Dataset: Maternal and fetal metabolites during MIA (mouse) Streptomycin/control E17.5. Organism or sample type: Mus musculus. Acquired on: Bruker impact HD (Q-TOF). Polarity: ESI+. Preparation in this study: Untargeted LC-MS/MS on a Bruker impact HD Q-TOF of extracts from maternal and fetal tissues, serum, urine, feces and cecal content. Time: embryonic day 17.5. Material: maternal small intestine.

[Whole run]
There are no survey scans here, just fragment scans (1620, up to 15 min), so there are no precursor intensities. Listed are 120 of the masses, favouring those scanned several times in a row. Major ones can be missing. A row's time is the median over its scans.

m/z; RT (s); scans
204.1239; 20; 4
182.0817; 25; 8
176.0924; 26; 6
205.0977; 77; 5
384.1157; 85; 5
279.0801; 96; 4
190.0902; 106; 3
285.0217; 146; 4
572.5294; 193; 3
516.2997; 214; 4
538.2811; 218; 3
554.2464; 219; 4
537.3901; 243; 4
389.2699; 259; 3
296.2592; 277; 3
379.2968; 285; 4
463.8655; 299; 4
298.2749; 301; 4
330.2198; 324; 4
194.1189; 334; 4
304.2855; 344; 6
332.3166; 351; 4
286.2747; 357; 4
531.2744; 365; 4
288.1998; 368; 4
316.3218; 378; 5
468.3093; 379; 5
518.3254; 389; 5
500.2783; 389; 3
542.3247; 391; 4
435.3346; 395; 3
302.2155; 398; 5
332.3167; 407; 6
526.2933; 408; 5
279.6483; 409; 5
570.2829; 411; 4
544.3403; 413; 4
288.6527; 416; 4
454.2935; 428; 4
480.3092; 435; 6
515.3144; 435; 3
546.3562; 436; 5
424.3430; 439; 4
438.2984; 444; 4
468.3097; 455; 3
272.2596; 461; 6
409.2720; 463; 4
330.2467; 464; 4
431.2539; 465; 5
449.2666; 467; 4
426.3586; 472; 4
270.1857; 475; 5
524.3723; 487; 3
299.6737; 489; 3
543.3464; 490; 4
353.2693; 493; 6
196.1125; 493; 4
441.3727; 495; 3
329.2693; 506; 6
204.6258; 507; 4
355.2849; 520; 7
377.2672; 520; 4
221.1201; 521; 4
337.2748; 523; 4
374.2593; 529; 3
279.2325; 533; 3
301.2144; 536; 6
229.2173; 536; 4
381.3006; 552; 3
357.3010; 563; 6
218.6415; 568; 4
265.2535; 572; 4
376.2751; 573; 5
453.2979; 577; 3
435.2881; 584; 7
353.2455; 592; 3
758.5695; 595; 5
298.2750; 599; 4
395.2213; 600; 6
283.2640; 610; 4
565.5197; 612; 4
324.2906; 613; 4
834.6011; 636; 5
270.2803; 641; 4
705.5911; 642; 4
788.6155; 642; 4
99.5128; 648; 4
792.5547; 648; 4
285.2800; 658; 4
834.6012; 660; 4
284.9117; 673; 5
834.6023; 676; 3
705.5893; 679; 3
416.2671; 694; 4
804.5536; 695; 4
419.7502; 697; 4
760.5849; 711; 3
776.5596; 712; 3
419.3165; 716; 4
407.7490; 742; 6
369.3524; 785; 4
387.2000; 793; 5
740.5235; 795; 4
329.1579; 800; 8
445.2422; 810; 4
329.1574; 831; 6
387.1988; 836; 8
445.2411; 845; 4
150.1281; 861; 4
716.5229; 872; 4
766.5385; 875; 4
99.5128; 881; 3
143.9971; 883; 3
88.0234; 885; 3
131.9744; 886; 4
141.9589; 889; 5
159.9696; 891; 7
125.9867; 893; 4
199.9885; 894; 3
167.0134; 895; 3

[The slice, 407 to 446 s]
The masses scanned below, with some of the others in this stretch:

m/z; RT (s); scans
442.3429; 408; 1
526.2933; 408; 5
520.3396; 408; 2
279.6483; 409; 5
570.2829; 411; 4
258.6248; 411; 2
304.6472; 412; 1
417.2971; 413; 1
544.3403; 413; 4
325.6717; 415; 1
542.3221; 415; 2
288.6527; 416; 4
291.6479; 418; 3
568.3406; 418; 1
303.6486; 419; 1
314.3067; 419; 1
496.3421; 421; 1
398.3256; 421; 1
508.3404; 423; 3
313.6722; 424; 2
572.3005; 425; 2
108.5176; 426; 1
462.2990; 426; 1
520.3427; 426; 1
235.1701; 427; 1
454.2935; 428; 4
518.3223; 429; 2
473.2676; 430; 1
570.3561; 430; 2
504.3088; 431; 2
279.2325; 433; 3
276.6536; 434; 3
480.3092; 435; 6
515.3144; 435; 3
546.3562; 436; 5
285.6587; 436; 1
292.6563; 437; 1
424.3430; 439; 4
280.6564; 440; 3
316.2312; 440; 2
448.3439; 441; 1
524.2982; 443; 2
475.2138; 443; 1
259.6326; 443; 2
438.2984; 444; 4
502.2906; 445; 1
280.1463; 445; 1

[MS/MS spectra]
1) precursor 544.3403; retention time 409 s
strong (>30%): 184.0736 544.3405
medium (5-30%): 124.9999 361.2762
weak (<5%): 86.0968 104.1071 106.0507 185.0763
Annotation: Level 3: LPC 20:4 | C28H50NO7P | [M+H]+. Double-bond position and branching are not determined.
Annotated peaks: 104.1071: C5H14NO+ | 106.0507: C3H8NO3+ | 124.9999: C2H6O4P+ | 184.0736: C5H15NO4P+ | 544.3405: C28H51NO7P+ (precursor)

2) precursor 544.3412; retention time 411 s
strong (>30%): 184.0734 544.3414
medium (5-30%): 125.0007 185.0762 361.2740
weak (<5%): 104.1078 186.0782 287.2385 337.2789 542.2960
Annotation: lysophosphatidylcholine; LPC 20:4; C28H50NO7P; [M+H]+. The chain is known only by its carbons and double bonds.
Annotated peaks: 125.0007: C2H6O4P+ | 184.0734: C5H15NO4P+ | 361.2740: C23H37O3+ | 544.3414: C28H51NO7P+ (precursor)

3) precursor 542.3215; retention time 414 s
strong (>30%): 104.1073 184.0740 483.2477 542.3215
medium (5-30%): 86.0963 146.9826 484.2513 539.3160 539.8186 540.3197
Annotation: Probably LPC 18:2, C26H50NO7P, as [M+Na]+.
Annotated peaks: 86.0963: C5H12N+ | 104.1073: C5H14NO+ | 146.9826: C2H5NaO4P+ | 483.2477: C23H41NaO7P+

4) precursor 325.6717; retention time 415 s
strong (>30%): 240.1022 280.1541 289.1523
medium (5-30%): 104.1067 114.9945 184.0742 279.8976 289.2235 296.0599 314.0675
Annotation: By mass alone: 104.1067 C5H14NO+. No formula scored well. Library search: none.

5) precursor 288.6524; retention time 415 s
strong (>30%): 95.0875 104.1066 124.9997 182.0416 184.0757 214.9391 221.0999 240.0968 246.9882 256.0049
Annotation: No formula scored well. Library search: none.

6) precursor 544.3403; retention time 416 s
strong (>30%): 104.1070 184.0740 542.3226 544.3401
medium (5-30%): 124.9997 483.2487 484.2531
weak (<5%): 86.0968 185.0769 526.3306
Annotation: Lipid LPC 20:4 (C28H50NO7P, [M+H]+); chains and positions are not fixed.
Annotated peaks: 86.0968: C5H12N+ | 104.1070: C5H14NO+ | 124.9997: C2H6O4P+ | 184.0740: C5H15NO4P+ | 526.3306: C28H49NO6P+ | 544.3401: C28H51NO7P+ (precursor)

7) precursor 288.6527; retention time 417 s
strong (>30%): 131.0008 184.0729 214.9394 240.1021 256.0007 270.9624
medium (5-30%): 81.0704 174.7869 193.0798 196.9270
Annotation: By mass alone: 81.0704 C6H9+. No formula scored well. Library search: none.

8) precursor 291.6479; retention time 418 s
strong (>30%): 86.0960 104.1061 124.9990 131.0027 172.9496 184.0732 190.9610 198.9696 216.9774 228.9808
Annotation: By mass alone: 86.0960 C5H12N+. No formula scored well. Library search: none.

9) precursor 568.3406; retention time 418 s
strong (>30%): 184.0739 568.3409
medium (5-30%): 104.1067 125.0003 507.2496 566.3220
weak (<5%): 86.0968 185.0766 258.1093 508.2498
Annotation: LPC 22:6, C30H50NO7P, [M+H]+; lysophosphatidylcholine by its class-specific fragments.
Annotated peaks: 86.0968: C5H12N+ | 104.1067: C5H14NO+ | 125.0003: C2H6O4P+ | 184.0739: C5H15NO4P+ | 258.1093: C8H21NO6P+ | 568.3409: C30H51NO7P+ (precursor)

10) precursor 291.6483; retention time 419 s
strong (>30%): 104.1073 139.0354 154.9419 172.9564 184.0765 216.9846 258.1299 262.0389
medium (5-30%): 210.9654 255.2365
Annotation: No formula scored well. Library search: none.

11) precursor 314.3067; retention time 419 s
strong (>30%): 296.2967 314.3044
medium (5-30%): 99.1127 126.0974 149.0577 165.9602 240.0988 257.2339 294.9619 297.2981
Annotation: Likely formula C19H39NO2 ([M+H]+, ion C19H40NO2+).
Annotated peaks: 296.2967: C19H38NO+ | 314.3044: C19H40NO2+ (precursor)

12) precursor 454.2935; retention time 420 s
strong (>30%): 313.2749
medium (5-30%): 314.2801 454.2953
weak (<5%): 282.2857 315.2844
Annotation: Fragments are those of a lysophosphatidylethanolamine. Mass fits LPE 16:0, C21H44NO7P, as [M+H]+.
Annotated peaks: 313.2749: C19H37O3+ | 454.2953: C21H45NO7P+ (precursor)

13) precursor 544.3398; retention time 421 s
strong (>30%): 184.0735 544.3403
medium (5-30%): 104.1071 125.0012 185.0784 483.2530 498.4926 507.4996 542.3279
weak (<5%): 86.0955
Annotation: Tentatively the lipid LPC 20:4 (C28H50NO7P, [M+H]+).
Annotated peaks: 104.1071: C5H14NO+ | 184.0735: C5H15NO4P+ | 544.3403: C28H51NO7P+ (precursor)

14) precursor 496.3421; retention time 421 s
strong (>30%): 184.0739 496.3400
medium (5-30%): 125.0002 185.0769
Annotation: Composition C24H51NO7P+; not identified further. Class: Glycerophospholipids.
Annotated peaks: 125.0002: C2H6O4P+ | 184.0739: C5H15NO4P+ | 496.3400: C24H51NO7P+ (precursor)

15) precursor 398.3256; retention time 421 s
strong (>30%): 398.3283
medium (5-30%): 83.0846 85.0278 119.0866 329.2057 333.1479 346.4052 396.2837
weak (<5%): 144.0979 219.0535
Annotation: Best ion formula, uncertain: C23H44NO4+. This scan alone may not settle the call.

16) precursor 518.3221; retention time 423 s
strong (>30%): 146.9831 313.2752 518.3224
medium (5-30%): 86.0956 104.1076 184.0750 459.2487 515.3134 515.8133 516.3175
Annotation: Probably LPC 16:0, C24H50NO7P, as [M+Na]+. This scan alone may not settle the call.
Annotated peaks: 86.0956: C5H12N+ | 104.1076: C5H14NO+ | 184.0750: C12H10NO+ | 313.2752: C19H37O3+ | 459.2487: C21H41NaO7P+ | 518.3224: C24H50NNaO7P+ (precursor)

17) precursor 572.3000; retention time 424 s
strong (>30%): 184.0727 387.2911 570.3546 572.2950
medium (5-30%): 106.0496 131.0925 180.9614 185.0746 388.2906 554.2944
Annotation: By mass alone: 106.0496 C3H8NO3+. No formula scored well. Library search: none.

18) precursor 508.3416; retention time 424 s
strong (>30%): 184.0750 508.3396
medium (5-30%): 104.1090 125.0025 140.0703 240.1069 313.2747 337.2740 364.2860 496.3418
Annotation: Probably LPC 17:1, C25H50NO7P, as [M+H]+.
Annotated peaks: 140.0703: C7H10NO2+ | 184.0750: C12H10NO+ | 313.2747: C19H37O3+ | 337.2740: C21H37O3+ | 364.2860: C22H38NO3+ | 508.3396: C25H51NO7P+ (precursor)

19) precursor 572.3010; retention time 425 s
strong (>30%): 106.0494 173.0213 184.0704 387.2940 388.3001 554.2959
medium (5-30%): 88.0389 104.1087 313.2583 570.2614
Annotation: By mass alone: 106.0494 C3H8NO3+, 88.0389 C3H6NO2+. No formula scored well. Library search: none.

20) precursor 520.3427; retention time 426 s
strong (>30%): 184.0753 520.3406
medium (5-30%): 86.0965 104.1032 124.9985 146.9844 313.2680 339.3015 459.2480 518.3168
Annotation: Best ion formula, uncertain: C26H51NO7P+. Class: Glycerophospholipids.
Annotated peaks: 86.0965: C5H12N+ | 146.9844: C4H4O4P+ | 184.0753: C12H10NO+ | 520.3406: C26H51NO7P+ (precursor)

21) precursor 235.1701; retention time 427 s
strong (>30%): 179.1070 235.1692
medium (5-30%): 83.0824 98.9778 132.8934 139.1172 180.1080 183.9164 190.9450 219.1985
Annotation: Best ion formula, uncertain: C15H23O2+.

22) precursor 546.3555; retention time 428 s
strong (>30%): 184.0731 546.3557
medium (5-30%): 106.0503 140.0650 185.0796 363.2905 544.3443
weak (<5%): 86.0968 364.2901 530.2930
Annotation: Likely formula C28H52NO7P ([M+H]+, ion C28H53NO7P+).
Annotated peaks: 106.0503: C3H8NO3+ | 184.0731: C5H15NO4P+ | 363.2905: C23H39O3+ | 546.3557: C28H53NO7P+ (precursor)

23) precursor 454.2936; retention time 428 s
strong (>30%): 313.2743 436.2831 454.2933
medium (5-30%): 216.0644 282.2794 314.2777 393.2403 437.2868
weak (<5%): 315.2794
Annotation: Lipid: LPE 16:0 (C21H44NO7P, [M+H]+). Branching and the place of the chain on the backbone are not determined.
Annotated peaks: 216.0644: C5H15NO6P+ | 282.2794: C18H36NO+ | 313.2743: C19H37O3+ | 393.2403: C19H38O6P+ | 436.2831: C21H43NO6P+ | 454.2933: C21H45NO7P+ (precursor)

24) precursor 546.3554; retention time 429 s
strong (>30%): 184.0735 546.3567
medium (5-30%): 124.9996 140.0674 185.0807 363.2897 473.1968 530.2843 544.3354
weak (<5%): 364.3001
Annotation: [M+H]+ of LPC 20:3, C28H52NO7P (rule-based lipid annotation). The chain is known only by its carbons and double bonds.
Annotated peaks: 124.9996: C2H6O4P+ | 184.0735: C5H15NO4P+ | 185.0807: C9H13O4+ | 363.2897: C23H39O3+ | 364.3001: C26H38N+ | 546.3567: C28H53NO7P+ (precursor)

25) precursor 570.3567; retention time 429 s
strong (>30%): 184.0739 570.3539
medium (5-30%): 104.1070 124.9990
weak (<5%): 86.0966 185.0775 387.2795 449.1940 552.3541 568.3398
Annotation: Level 3: LPC 22:5 | C30H52NO7P | [M+H]+.
Annotated peaks: 86.0966: C5H12N+ | 104.1070: C5H14NO+ | 184.0739: C5H15NO4P+ | 570.3539: C30H53NO7P+ (precursor)

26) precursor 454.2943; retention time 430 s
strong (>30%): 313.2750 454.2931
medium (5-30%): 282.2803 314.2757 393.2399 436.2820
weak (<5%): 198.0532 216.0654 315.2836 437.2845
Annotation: Lipid: LPE 16:0 (C21H44NO7P, [M+H]+).
Annotated peaks: 282.2803: C18H36NO+ | 313.2750: C19H37O3+ | 393.2399: C19H38O6P+ | 436.2820: C21H43NO6P+ | 454.2931: C21H45NO7P+ (precursor)

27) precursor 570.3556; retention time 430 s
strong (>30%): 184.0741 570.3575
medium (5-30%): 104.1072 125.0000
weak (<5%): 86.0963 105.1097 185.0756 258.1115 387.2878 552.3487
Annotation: LPC 22:5, C30H52NO7P, [M+H]+; lysophosphatidylcholine by its class-specific fragments. Double-bond position and branching are not determined.
Annotated peaks: 104.1072: C5H14NO+ | 125.0000: C2H6O4P+ | 184.0741: C5H15NO4P+ | 570.3575: C30H53NO7P+ (precursor)

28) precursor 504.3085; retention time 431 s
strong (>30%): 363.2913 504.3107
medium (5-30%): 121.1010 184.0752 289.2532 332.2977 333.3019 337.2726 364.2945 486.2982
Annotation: Best ion formula, uncertain: C25H47NO7P+.
Annotated peaks: 121.1010: C9H13+ | 184.0752: C12H10NO+ | 289.2532: C20H33O+ | 333.3019: C19H41O4+ | 337.2726: C21H37O3+ | 363.2913: C23H39O3+ | 486.2982: C25H45NO6P+ | 504.3107: C25H47NO7P+ (precursor)

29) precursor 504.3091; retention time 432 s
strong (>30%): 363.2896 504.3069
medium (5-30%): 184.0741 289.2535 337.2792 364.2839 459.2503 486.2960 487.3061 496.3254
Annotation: Composition C25H47NO7P+; not identified further.
Annotated peaks: 184.0741: C5H15NO4P+ | 289.2535: C20H33O+ | 363.2896: C23H39O3+ | 364.2839: C22H38NO3+ | 459.2503: C23H40O7P+ | 487.3061: C25H46NO6P+• | 504.3069: C25H47NO7P+ (precursor)

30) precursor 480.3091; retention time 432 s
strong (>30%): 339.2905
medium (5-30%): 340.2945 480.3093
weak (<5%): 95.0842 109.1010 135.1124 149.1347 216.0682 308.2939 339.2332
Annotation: LPE 18:1, C23H46NO7P, [M+H]+; lysophosphatidylethanolamine by its class-specific fragments.
Annotated peaks: 308.2939: C20H38NO+ | 339.2905: C21H39O3+ | 480.3093: C23H47NO7P+ (precursor)

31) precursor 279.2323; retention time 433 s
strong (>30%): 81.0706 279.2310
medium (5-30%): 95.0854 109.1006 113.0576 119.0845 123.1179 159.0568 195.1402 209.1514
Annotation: Composition C18H31O2+; not identified further.

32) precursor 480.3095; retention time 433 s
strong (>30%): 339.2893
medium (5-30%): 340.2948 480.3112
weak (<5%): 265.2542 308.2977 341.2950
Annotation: Fragments are those of a lysophosphatidylethanolamine. Mass fits LPE 18:1, C23H46NO7P, as [M+H]+.
Annotated peaks: 339.2893: C21H39O3+

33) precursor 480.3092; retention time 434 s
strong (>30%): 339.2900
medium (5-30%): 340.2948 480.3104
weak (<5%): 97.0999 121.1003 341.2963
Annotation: Level 3: LPE 18:1 | C23H46NO7P | [M+H]+.
Annotated peaks: 339.2900: C21H39O3+ | 480.3104: C23H47NO7P+ (precursor)

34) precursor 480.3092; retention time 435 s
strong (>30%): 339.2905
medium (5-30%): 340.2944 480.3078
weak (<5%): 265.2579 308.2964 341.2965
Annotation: [M+H]+ of LPE 18:1, C23H46NO7P (rule-based lipid annotation). Double-bond position and branching are not determined.
Annotated peaks: 339.2905: C21H39O3+ | 480.3078: C23H47NO7P+ (precursor)

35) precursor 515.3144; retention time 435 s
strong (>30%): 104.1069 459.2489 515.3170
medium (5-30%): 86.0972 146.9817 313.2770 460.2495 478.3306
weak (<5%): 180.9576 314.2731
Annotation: By mass alone: 104.1069 C5H14NO+, 86.0972 C5H12N+. No formula scored well. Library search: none.

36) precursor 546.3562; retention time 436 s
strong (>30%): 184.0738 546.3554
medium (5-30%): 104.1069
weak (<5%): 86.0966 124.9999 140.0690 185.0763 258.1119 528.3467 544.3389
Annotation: LPC 20:3, C28H52NO7P, [M+H]+; lysophosphatidylcholine by its class-specific fragments.
Annotated peaks: 104.1069: C5H14NO+ | 124.9999: C2H6O4P+ | 184.0738: C5H15NO4P+ | 528.3467: C28H51NO6P+ | 546.3554: C28H53NO7P+ (precursor)

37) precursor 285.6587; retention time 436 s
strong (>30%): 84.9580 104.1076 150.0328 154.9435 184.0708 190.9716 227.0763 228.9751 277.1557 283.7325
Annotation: No formula scored well. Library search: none.

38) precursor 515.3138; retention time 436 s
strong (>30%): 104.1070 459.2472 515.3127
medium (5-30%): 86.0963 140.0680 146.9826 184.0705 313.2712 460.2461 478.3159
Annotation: By mass alone: 104.1070 C5H14NO+, 86.0963 C5H12N+. No formula scored well. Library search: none.

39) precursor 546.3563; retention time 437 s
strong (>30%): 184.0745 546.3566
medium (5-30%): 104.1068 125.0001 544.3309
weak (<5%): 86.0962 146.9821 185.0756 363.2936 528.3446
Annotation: Likely formula C28H52NO7P ([M+H]+, ion C28H53NO7P+). This scan alone may not settle the call.
Annotated peaks: 86.0962: C5H12N+ | 104.1068: C5H14NO+ | 125.0001: C2H6O4P+ | 184.0745: C5H15NO4P+ | 528.3446: C28H51NO6P+ | 546.3566: C28H53NO7P+ (precursor)

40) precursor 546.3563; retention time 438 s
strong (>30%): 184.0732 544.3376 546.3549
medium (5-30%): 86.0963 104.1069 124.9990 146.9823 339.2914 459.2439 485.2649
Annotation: Likely formula C28H52NO7P ([M+H]+, ion C28H53NO7P+). This scan alone may not settle the call.
Annotated peaks: 86.0963: C5H12N+ | 104.1069: C5H14NO+ | 124.9990: C2H6O4P+ | 184.0732: C5H15NO4P+ | 339.2914: C21H39O3+ | 546.3549: C28H53NO7P+ (precursor)

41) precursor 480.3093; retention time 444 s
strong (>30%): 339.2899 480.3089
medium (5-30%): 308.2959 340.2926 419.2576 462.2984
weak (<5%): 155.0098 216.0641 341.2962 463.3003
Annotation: LPE 18:1, C23H46NO7P, [M+H]+; lysophosphatidylethanolamine by its class-specific fragments.
Annotated peaks: 216.0641: C5H15NO6P+ | 308.2959: C20H38NO+ | 339.2899: C21H39O3+ | 419.2576: C21H40O6P+ | 462.2984: C23H45NO6P+ | 480.3089: C23H47NO7P+ (precursor)

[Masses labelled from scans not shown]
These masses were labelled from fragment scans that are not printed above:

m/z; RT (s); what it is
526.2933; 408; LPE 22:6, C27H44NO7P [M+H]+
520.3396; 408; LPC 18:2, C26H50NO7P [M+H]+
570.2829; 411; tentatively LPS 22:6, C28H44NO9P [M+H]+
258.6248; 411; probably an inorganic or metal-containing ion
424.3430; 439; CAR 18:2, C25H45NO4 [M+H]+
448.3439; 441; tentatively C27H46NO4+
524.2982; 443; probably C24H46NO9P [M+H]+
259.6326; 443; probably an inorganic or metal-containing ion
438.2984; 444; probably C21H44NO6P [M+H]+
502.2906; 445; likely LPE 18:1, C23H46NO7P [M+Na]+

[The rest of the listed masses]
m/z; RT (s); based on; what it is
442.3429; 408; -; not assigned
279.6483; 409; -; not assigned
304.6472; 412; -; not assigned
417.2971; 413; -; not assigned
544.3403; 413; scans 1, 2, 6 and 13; LPC 20:4, C28H50NO7P [M+H]+
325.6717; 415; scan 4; not assigned
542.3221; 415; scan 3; likely LPC 18:2, C26H50NO7P [M+Na]+
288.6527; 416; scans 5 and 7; not assigned
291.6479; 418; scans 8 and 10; not assigned
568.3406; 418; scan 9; LPC 22:6, C30H50NO7P [M+H]+
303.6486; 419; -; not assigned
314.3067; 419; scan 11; probably C19H39NO2 [M+H]+
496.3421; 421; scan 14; C24H51NO7P+
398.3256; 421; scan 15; tentatively C23H44NO4+
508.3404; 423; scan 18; likely LPC 17:1, C25H50NO7P [M+H]+
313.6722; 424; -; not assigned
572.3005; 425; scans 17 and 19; not assigned
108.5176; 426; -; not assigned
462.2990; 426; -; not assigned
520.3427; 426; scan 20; tentatively C26H51NO7P+
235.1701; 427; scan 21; tentatively C15H23O2+
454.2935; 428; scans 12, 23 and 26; LPE 16:0, C21H44NO7P [M+H]+
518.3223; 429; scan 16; likely LPC 16:0, C24H50NO7P [M+Na]+
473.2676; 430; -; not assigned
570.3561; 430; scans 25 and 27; LPC 22:5, C30H52NO7P [M+H]+
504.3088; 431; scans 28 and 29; tentatively C25H47NO7P+
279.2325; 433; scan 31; probably C18H31O2+
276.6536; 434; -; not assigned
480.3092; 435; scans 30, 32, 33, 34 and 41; LPE 18:1, C23H46NO7P [M+H]+
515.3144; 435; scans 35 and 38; not assigned
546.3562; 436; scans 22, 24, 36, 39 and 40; LPC 20:3, C28H52NO7P [M+H]+
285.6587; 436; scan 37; not assigned
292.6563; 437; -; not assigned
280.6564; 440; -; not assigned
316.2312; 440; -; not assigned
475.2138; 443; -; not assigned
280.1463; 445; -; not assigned